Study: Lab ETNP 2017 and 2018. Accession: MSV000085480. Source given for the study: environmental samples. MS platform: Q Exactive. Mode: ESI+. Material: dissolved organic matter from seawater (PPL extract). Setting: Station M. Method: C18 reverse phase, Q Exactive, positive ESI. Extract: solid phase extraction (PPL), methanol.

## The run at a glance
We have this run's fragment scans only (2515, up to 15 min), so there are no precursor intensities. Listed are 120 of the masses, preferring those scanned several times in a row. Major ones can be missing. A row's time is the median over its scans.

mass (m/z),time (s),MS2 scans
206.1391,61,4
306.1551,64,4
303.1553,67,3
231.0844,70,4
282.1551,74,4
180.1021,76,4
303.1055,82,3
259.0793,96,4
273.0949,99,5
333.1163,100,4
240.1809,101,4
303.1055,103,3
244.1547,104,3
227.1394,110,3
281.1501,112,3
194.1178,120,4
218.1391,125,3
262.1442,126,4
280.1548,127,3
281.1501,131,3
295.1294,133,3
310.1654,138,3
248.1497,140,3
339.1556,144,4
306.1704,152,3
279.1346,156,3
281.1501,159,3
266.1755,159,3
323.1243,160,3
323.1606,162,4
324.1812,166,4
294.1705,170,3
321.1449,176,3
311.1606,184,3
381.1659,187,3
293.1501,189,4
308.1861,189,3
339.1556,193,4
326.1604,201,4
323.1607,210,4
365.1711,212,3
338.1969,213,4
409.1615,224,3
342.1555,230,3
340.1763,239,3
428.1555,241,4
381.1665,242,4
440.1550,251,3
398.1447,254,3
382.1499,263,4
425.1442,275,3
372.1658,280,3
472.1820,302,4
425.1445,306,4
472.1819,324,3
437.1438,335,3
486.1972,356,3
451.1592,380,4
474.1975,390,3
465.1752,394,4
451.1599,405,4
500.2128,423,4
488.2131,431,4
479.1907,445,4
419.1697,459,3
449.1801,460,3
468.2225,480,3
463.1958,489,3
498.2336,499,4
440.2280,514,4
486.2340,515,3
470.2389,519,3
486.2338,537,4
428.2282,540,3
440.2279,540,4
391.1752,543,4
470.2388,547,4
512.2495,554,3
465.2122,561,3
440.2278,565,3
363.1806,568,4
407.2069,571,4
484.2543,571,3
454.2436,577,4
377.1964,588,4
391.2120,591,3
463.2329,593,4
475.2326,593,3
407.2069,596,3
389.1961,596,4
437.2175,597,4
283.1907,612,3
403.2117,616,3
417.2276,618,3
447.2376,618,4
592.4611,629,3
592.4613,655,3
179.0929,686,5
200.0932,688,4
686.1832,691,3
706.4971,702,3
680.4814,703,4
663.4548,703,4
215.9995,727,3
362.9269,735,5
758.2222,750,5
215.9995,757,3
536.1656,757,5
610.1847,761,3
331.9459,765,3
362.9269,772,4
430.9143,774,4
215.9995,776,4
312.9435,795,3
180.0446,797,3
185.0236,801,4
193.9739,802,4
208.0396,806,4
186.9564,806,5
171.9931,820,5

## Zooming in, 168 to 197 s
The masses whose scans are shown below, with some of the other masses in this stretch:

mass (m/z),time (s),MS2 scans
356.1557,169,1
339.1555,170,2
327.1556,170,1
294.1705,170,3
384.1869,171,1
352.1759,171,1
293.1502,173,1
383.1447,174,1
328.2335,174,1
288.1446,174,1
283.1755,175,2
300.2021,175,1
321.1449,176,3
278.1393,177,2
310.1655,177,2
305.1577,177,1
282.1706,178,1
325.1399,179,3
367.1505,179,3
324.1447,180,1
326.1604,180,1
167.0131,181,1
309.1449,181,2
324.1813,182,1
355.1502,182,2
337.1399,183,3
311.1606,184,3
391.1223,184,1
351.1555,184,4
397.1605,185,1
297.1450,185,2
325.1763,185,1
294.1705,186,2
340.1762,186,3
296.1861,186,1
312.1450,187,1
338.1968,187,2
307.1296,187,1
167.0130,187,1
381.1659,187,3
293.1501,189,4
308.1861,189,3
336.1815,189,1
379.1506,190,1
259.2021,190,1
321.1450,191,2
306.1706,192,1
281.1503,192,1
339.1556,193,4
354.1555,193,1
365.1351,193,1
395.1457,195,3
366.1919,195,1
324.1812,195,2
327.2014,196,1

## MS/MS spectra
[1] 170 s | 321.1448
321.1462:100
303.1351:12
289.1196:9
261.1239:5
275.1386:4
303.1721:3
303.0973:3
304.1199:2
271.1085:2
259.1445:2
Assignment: The ion is C16H21N2O5+.
Fragment ions:
m/z 321.1462 C16H21N2O5+ (precursor)
m/z 303.1351 C16H19N2O4+
m/z 289.1196 C15H17N2O4+
m/z 275.1386 C15H19N2O3+
m/z 271.1085 C15H15N2O3+
m/z 261.1239 C14H17N2O3+
m/z 259.1445 C15H19N2O2+

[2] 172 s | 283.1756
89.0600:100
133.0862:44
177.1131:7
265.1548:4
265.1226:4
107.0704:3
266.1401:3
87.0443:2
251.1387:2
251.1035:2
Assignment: Putatively Hexaethylene glycol (C12H26O7, [M+H]+): OCCOCCOCCOCCOCCOCCO.
Fragment ions:
m/z 177.1131 C8H17O4+ from *CCOCCOCCOCCO
m/z 133.0862 C6H13O3+ from *CCOCCOCCO
m/z 89.0600 C4H9O2+ from *CCOCCO
m/z 87.0443 C4H7O2+

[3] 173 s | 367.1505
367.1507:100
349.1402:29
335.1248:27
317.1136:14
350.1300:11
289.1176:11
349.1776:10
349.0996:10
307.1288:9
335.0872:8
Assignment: The ion is C17H23N2O7+.
Fragment ions:
m/z 367.1507 C17H23N2O7+ (precursor)
m/z 349.1402 C17H21N2O6+
m/z 335.1248 C16H19N2O6+
m/z 317.1136 C16H17N2O5+
m/z 307.1288 C15H19N2O5+

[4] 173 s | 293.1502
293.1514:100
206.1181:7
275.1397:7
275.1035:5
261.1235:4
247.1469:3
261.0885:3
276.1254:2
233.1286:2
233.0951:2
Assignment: The ion is C15H21N2O4+.
Fragment ions:
m/z 293.1514 C15H21N2O4+ (precursor)
m/z 275.1397 C15H19N2O3+
m/z 261.1235 C14H17N2O3+
m/z 233.1286 C13H17N2O2+
m/z 206.1181 C12H16NO2+
Possible structures for C15H20N2O4 [M+H]+ (probability):
0.06 Epiderstatin, CC1CC(C)C(O)=NC1=CC(=O)CC1CC(=O)N=C(O)C1
0.05 Bripiodionen, CC(C)C1OC(=C2C(=O)C(CC(N)=O)N=C2O)C=CC1C
0.89 none of these

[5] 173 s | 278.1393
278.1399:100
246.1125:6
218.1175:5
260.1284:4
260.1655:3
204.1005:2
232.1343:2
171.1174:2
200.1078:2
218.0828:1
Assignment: The ion is C15H20NO4+.
Fragment ions:
m/z 278.1399 C15H20NO4+ (precursor)
m/z 260.1284 C15H18NO3+
m/z 246.1125 C14H16NO3+
m/z 232.1343 C14H18NO2+
m/z 218.1175 C13H16NO2+
m/z 200.1078 C13H14NO+
m/z 171.1174 C13H15+

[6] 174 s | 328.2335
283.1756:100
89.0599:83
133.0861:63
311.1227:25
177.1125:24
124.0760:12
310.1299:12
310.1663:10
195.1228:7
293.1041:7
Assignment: C14H34NO7+; most likely C14H30O7 as [M+NH4]+. No structure assigned.
Fragment ions:
m/z 283.1756 C12H27O7+
m/z 195.1228 C8H19O5+
m/z 177.1125 C8H17O4+
m/z 133.0861 C6H13O3+
m/z 89.0599 C4H9O2+

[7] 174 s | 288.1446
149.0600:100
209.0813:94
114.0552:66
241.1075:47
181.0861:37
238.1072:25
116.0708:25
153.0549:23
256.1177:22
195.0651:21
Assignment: The ion is C13H22NO6+.
Fragment ions:
m/z 256.1177 C12H18NO5+
m/z 241.1075 C12H17O5+
m/z 238.1072 C12H16NO4+
m/z 209.0813 C11H13O4+
m/z 195.0651 C10H11O4+
m/z 181.0861 C10H13O3+
m/z 153.0549 C8H9O3+
m/z 149.0600 C9H9O2+
m/z 116.0708 C5H10NO2+
m/z 114.0552 C5H8NO2+

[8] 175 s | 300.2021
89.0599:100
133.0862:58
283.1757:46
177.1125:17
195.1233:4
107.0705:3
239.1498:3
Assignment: Elutes with scan 2, and the two masses fit one molecule, C12H26O7, as [M+H]+ there and [M+NH4]+ here. Best structure, with high confidence: Hexaethylene glycol, OCCOCCOCCOCCOCCOCCO (C12H26O7, [M+NH4]+).
Fragment ions:
m/z 283.1757 C12H27O7+
m/z 133.0862 C6H13O3+ from *CCOCCOCCO
m/z 89.0599 C4H9O2+ from *CCOCCO
Possible structures for C12H26O7 [M+NH4]+ (probability):
0.95 Hexaethylene glycol, OCCOCCOCCOCCOCCOCCO
0.05 none of these

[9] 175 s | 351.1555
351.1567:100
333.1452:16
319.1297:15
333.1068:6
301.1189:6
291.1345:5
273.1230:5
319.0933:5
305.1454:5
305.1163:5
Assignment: The ion is C17H23N2O6+.
Fragment ions:
m/z 351.1567 C17H23N2O6+ (precursor)
m/z 333.1452 C17H21N2O5+
m/z 319.1297 C16H19N2O5+
m/z 301.1189 C16H17N2O4+
m/z 291.1345 C15H19N2O4+
m/z 273.1230 C15H17N2O3+

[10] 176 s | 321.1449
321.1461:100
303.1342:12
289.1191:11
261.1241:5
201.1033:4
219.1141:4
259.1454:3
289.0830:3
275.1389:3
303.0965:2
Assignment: The ion is C16H21N2O5+.
Fragment ions:
m/z 321.1461 C16H21N2O5+ (precursor)
m/z 303.1342 C16H19N2O4+
m/z 289.1191 C15H17N2O4+
m/z 275.1389 C15H19N2O3+
m/z 261.1241 C14H17N2O3+
m/z 259.1454 C15H19N2O2+
m/z 219.1141 C12H15N2O2+
m/z 201.1033 C12H13N2O+

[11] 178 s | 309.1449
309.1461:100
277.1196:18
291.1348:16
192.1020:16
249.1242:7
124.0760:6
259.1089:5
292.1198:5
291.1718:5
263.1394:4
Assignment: The ion is C15H21N2O5+.
Fragment ions:
m/z 309.1461 C15H21N2O5+ (precursor)
m/z 291.1348 C15H19N2O4+
m/z 277.1196 C14H17N2O4+
m/z 263.1394 C14H19N2O3+
m/z 259.1089 C14H15N2O3+
m/z 249.1242 C13H17N2O3+
m/z 192.1020 C11H14NO2+
m/z 124.0760 C7H10NO+

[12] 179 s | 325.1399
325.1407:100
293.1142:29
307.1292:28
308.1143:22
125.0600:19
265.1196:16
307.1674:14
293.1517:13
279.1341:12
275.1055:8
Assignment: The ion is C15H21N2O6+. A better scan would help confirm this.
Fragment ions:
m/z 325.1407 C15H21N2O6+ (precursor)
m/z 308.1143 C15H18NO6+
m/z 307.1292 C15H19N2O5+
m/z 293.1142 C14H17N2O5+
m/z 279.1341 C14H19N2O4+
m/z 265.1196 C13H17N2O4+
m/z 125.0600 C7H9O2+

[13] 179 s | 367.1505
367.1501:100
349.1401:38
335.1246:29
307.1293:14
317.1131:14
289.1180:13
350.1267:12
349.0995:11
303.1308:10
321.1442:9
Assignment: The ion is C17H23N2O7+.
Fragment ions:
m/z 367.1501 C17H23N2O7+ (precursor)
m/z 349.1401 C17H21N2O6+
m/z 335.1246 C16H19N2O6+
m/z 321.1442 C16H21N2O5+
m/z 317.1131 C16H17N2O5+
m/z 307.1293 C15H19N2O5+
m/z 303.1308 C13H21NO7+•
m/z 289.1180 C15H17N2O4+

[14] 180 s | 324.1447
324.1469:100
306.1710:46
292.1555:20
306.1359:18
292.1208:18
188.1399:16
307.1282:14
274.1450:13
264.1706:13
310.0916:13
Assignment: Tentative composition C16H22NO6+.

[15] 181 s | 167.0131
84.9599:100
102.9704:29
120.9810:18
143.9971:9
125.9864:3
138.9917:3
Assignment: Reads as inorganic or metal-containing ion.

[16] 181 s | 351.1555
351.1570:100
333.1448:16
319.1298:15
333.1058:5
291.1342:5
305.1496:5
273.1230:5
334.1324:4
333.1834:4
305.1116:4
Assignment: Tentative composition C17H23N2O6+.
Fragment ions:
m/z 351.1570 C17H23N2O6+ (precursor)
m/z 333.1448 C17H21N2O5+
m/z 319.1298 C16H19N2O5+
m/z 305.1496 C16H21N2O4+
m/z 291.1342 C15H19N2O4+
m/z 273.1230 C15H17N2O3+

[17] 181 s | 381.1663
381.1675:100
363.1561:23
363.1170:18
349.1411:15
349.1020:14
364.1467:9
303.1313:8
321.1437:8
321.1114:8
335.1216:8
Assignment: Precursor loses H2O to 363.1561, CH4O to 349.1411. Formula: undetermined. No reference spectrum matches.

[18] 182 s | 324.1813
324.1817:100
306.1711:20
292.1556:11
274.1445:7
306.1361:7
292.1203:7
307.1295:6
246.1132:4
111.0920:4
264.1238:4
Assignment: Tentative composition C17H26NO5+.
Fragment ions:
m/z 324.1817 C17H26NO5+ (precursor)
m/z 306.1711 C17H24NO4+
m/z 292.1556 C16H22NO4+
m/z 274.1445 C16H20NO3+
m/z 264.1238 C14H18NO4+
m/z 246.1132 C14H16NO3+

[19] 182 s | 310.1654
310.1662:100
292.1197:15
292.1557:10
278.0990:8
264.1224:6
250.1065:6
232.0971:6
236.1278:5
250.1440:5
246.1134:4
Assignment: Tentative composition C16H24NO5+.
Fragment ions:
m/z 310.1662 C16H24NO5+ (precursor)
m/z 292.1557 C16H22NO4+
m/z 264.1224 C14H18NO4+
m/z 250.1440 C14H20NO3+
m/z 246.1134 C14H16NO3+
m/z 236.1278 C13H18NO3+
m/z 232.0971 C13H14NO3+

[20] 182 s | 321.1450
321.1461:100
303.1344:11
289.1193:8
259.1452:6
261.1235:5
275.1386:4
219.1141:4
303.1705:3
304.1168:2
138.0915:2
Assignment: The ion is C16H21N2O5+.
Fragment ions:
m/z 321.1461 C16H21N2O5+ (precursor)
m/z 303.1344 C16H19N2O4+
m/z 289.1193 C15H17N2O4+
m/z 275.1386 C15H19N2O3+
m/z 261.1235 C14H17N2O3+
m/z 259.1452 C15H19N2O2+
m/z 219.1141 C12H15N2O2+
m/z 138.0915 C8H12NO+

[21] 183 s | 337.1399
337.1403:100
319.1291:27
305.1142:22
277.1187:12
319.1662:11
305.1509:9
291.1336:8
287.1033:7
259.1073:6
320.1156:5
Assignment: Tentative composition C16H21N2O6+.
Fragment ions:
m/z 337.1403 C16H21N2O6+ (precursor)
m/z 319.1291 C16H19N2O5+
m/z 305.1142 C15H17N2O5+
m/z 291.1336 C15H19N2O4+
m/z 287.1033 C15H15N2O4+
m/z 277.1187 C14H17N2O4+
m/z 259.1073 C14H15N2O3+

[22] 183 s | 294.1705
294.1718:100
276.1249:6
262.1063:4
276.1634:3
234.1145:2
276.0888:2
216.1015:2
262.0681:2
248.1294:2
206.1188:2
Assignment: Tentative composition C16H24NO4+.

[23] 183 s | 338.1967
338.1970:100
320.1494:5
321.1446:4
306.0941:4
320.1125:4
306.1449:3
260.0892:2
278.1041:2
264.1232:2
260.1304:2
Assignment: Tentative composition C18H28NO5+. A better scan would help confirm this.

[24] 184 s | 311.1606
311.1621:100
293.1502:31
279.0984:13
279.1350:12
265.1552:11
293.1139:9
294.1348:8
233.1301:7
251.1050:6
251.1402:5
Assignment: The ion is C15H23N2O5+.
Fragment ions:
m/z 311.1621 C15H23N2O5+ (precursor)
m/z 294.1348 C15H20NO5+
m/z 293.1502 C15H21N2O4+
m/z 279.1350 C14H19N2O4+
m/z 265.1552 C14H21N2O3+
m/z 251.1402 C13H19N2O3+

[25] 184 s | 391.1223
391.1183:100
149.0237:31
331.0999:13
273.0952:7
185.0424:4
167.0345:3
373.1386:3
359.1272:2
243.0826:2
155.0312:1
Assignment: Ranked ion formulas (unconfirmed): C14H24NaO11+, score 0.15. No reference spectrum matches.

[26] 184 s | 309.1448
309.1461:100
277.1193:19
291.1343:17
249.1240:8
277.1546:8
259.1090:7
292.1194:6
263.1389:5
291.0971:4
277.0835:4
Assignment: The ion is C15H21N2O5+.
Fragment ions:
m/z 309.1461 C15H21N2O5+ (precursor)
m/z 292.1194 C15H18NO5+
m/z 291.1343 C15H19N2O4+
m/z 277.1193 C14H17N2O4+
m/z 263.1389 C14H19N2O3+
m/z 259.1090 C14H15N2O3+
m/z 249.1240 C13H17N2O3+

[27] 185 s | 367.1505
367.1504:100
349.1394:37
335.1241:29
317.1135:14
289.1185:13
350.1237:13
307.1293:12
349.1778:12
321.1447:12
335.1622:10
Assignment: The ion is C17H23N2O7+.
Fragment ions:
m/z 367.1504 C17H23N2O7+ (precursor)
m/z 350.1237 C17H20NO7+
m/z 349.1394 C17H21N2O6+
m/z 335.1241 C16H19N2O6+
m/z 321.1447 C16H21N2O5+
m/z 317.1135 C16H17N2O5+
m/z 307.1293 C15H19N2O5+
m/z 289.1185 C15H17N2O4+

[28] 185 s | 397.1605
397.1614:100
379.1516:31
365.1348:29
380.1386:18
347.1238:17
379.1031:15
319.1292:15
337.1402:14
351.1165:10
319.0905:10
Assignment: Tentative composition C18H25N2O8+. Another ion of the same compound would help confirm this.
Fragment ions:
m/z 397.1614 C18H25N2O8+ (precursor)
m/z 379.1516 C18H23N2O7+
m/z 365.1348 C17H21N2O7+
m/z 347.1238 C17H19N2O6+
m/z 337.1402 C16H21N2O6+
m/z 319.1292 C16H19N2O5+

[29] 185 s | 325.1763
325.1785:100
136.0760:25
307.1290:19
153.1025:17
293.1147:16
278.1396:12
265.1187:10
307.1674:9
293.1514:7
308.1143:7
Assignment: Precursor loses CH4O to 293.1514. By mass alone: 153.1025 C8H13N2O+, 136.0760 C8H10NO+. Commonly read as 136.0760 (tyrosine immonium), though other structures fit. Formula: undetermined. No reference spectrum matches.

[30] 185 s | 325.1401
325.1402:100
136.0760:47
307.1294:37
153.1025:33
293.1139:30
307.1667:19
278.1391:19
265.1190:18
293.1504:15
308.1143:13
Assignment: The ion is C15H21N2O6+.
Fragment ions:
m/z 325.1402 C15H21N2O6+ (precursor)
m/z 308.1143 C15H18NO6+
m/z 307.1294 C15H19N2O5+
m/z 293.1139 C14H17N2O5+
m/z 265.1190 C13H17N2O4+
m/z 153.1025 C8H13N2O+
m/z 136.0760 C8H10NO+

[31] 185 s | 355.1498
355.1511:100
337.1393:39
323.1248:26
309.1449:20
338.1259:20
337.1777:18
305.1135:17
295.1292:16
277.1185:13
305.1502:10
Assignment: Tentative composition C16H23N2O7+.
Fragment ions:
m/z 355.1511 C16H23N2O7+ (precursor)
m/z 337.1393 C16H21N2O6+
m/z 323.1248 C15H19N2O6+
m/z 309.1449 C15H21N2O5+
m/z 305.1135 C15H17N2O5+
m/z 295.1292 C14H19N2O5+
m/z 277.1185 C14H17N2O4+

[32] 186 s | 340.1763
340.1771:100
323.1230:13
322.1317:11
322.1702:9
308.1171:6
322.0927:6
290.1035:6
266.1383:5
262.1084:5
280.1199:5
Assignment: Tentative composition C17H26NO6+. Another ion of the same compound would help confirm this.

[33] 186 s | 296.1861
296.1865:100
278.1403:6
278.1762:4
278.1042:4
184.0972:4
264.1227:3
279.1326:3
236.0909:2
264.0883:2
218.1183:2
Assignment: Tentative composition C16H26NO4+.

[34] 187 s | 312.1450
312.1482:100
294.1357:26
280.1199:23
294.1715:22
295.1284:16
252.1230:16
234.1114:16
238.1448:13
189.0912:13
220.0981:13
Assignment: The ion is C15H22NO6+. A better scan would help confirm this.
Fragment ions:
m/z 312.1482 C15H22NO6+ (precursor)
m/z 252.1230 C13H18NO4+
m/z 238.1448 C13H20NO3+
m/z 220.0981 C12H14NO3+
m/z 189.0912 C12H13O2+

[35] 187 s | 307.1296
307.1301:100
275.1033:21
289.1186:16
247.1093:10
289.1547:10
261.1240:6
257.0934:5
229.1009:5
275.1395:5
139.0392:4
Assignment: The ion is C15H19N2O5+. Possibly formed in the source.
Fragment ions:
m/z 307.1301 C15H19N2O5+ (precursor)
m/z 289.1186 C15H17N2O4+
m/z 275.1033 C14H15N2O4+
m/z 261.1240 C14H17N2O3+
m/z 257.0934 C14H13N2O3+
m/z 139.0392 C7H7O3+

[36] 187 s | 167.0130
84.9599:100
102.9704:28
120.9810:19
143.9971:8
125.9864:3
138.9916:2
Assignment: Reads as inorganic or metal-containing ion.

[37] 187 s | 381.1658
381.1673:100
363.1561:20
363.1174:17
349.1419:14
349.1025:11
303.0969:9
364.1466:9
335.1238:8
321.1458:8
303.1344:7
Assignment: Precursor loses H2O to 363.1561, C2H6O to 335.1238, C2H4O2 to 321.1458. Formula: undetermined. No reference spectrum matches.

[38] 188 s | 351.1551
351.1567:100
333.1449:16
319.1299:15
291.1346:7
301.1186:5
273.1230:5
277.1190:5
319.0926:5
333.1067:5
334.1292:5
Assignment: The ion is C17H23N2O6+.
Fragment ions:
m/z 351.1567 C17H23N2O6+ (precursor)
m/z 334.1292 C17H20NO6+
m/z 333.1449 C17H21N2O5+
m/z 319.1299 C16H19N2O5+
m/z 301.1186 C16H17N2O4+
m/z 291.1346 C15H19N2O4+
m/z 277.1190 C14H17N2O4+
m/z 273.1230 C15H17N2O3+

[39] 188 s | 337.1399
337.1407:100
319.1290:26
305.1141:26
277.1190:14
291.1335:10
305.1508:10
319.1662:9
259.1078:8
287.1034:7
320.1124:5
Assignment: Tentative composition C16H21N2O6+.
Fragment ions:
m/z 337.1407 C16H21N2O6+ (precursor)
m/z 320.1124 C16H18NO6+
m/z 319.1290 C16H19N2O5+
m/z 305.1141 C15H17N2O5+
m/z 291.1335 C15H19N2O4+
m/z 287.1034 C15H15N2O4+
m/z 277.1190 C14H17N2O4+
m/z 259.1078 C14H15N2O3+

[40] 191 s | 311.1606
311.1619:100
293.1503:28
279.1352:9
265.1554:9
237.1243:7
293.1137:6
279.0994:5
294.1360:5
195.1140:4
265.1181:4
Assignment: The ion is C15H23N2O5+.
Fragment ions:
m/z 311.1619 C15H23N2O5+ (precursor)
m/z 293.1503 C15H21N2O4+
m/z 279.1352 C14H19N2O4+
m/z 265.1554 C14H21N2O3+
m/z 265.1181 C13H17N2O4+
m/z 237.1243 C12H17N2O3+
m/z 195.1140 C10H15N2O2+
Possible structures for C15H22N2O5 [M+H]+ (probability):
0.19 CC12C(=O)N(C(CCCN)C(=O)O)C(=O)C1(C)C1CCC2O1
0.04 CC12C(=O)N(CCCC(N)C(=O)O)C(=O)C1(C)C1CCC2O1
0.77 none of these

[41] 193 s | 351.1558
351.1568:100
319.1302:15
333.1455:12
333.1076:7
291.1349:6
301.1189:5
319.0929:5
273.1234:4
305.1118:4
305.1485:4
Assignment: The ion is C17H23N2O6+.
Fragment ions:
m/z 351.1568 C17H23N2O6+ (precursor)
m/z 333.1455 C17H21N2O5+
m/z 319.1302 C16H19N2O5+
m/z 301.1189 C16H17N2O4+
m/z 291.1349 C15H19N2O4+
m/z 273.1234 C15H17N2O3+

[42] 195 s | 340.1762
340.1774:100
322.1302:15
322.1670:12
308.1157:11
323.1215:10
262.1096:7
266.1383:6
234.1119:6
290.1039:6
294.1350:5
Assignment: Tentative composition C17H26NO6+. Another ion of the same compound would help confirm this.

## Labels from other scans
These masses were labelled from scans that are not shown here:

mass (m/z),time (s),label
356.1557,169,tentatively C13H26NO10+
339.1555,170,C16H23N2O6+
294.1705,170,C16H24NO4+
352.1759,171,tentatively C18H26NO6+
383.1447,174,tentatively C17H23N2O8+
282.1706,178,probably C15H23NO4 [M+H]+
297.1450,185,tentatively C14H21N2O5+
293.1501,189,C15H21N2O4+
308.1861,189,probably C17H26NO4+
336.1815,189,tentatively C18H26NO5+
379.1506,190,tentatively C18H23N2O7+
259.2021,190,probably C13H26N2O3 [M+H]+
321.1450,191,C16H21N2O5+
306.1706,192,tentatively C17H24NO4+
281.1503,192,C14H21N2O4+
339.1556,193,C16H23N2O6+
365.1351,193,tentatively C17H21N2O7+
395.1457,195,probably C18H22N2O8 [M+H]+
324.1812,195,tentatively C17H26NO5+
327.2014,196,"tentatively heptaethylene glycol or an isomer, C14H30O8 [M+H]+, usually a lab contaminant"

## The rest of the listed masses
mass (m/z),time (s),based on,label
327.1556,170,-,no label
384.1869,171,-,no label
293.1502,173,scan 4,C15H21N2O4+
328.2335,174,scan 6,probably C14H30O7 [M+NH4]+
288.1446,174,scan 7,C13H22NO6+
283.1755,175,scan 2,"putatively Hexaethylene glycol, C12H26O7 [M+H]+, usually a lab contaminant"
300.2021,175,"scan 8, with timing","probably [M+NH4]+ of the molecule that gives 283.1755 (putatively Hexaethylene glycol), usually a lab contaminant"
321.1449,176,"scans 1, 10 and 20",C16H21N2O5+
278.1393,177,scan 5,C15H20NO4+
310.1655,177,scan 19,tentatively C16H24NO5+
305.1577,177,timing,"probably [M+Na]+ of the molecule that gives 283.1755 (putatively Hexaethylene glycol), usually a lab contaminant"
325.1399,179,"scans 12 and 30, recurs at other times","probably C15H21N2O6+ (perhaps background, or a peak's tail)"
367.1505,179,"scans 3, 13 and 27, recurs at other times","C17H23N2O7+ (perhaps background, or a peak's tail)"
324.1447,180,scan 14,tentatively C16H22NO6+
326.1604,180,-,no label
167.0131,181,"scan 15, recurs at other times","probably an inorganic or metal-containing ion (perhaps background, or a peak's tail)"
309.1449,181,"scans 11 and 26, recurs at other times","C15H21N2O5+ (perhaps background, or a peak's tail)"
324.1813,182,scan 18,tentatively C17H26NO5+
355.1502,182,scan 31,tentatively C16H23N2O7+
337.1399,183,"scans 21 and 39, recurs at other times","tentatively C16H21N2O6+ (perhaps background, or a peak's tail)"
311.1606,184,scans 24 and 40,C15H23N2O5+
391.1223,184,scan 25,no label
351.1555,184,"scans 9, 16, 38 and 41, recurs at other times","C17H23N2O6+ (perhaps background, or a peak's tail)"
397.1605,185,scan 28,tentatively C18H25N2O8+
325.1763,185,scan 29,no label
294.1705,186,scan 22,tentatively C16H24NO4+
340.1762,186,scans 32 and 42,tentatively C17H26NO6+
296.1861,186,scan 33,tentatively C16H26NO4+
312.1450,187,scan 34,probably C15H22NO6+
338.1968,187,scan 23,tentatively C18H28NO5+
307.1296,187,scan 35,C15H19N2O5+
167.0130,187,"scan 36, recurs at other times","probably an inorganic or metal-containing ion (perhaps background, or a peak's tail)"
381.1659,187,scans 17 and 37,no label
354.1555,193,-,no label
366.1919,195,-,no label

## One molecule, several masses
- At 175 s, 3 masses probably come from one molecule, putatively Hexaethylene glycol (C12H26O7), usually a lab contaminant: 283.1755 [M+H]+, 305.1577 [M+Na]+ and 300.2021 [M+NH4]+.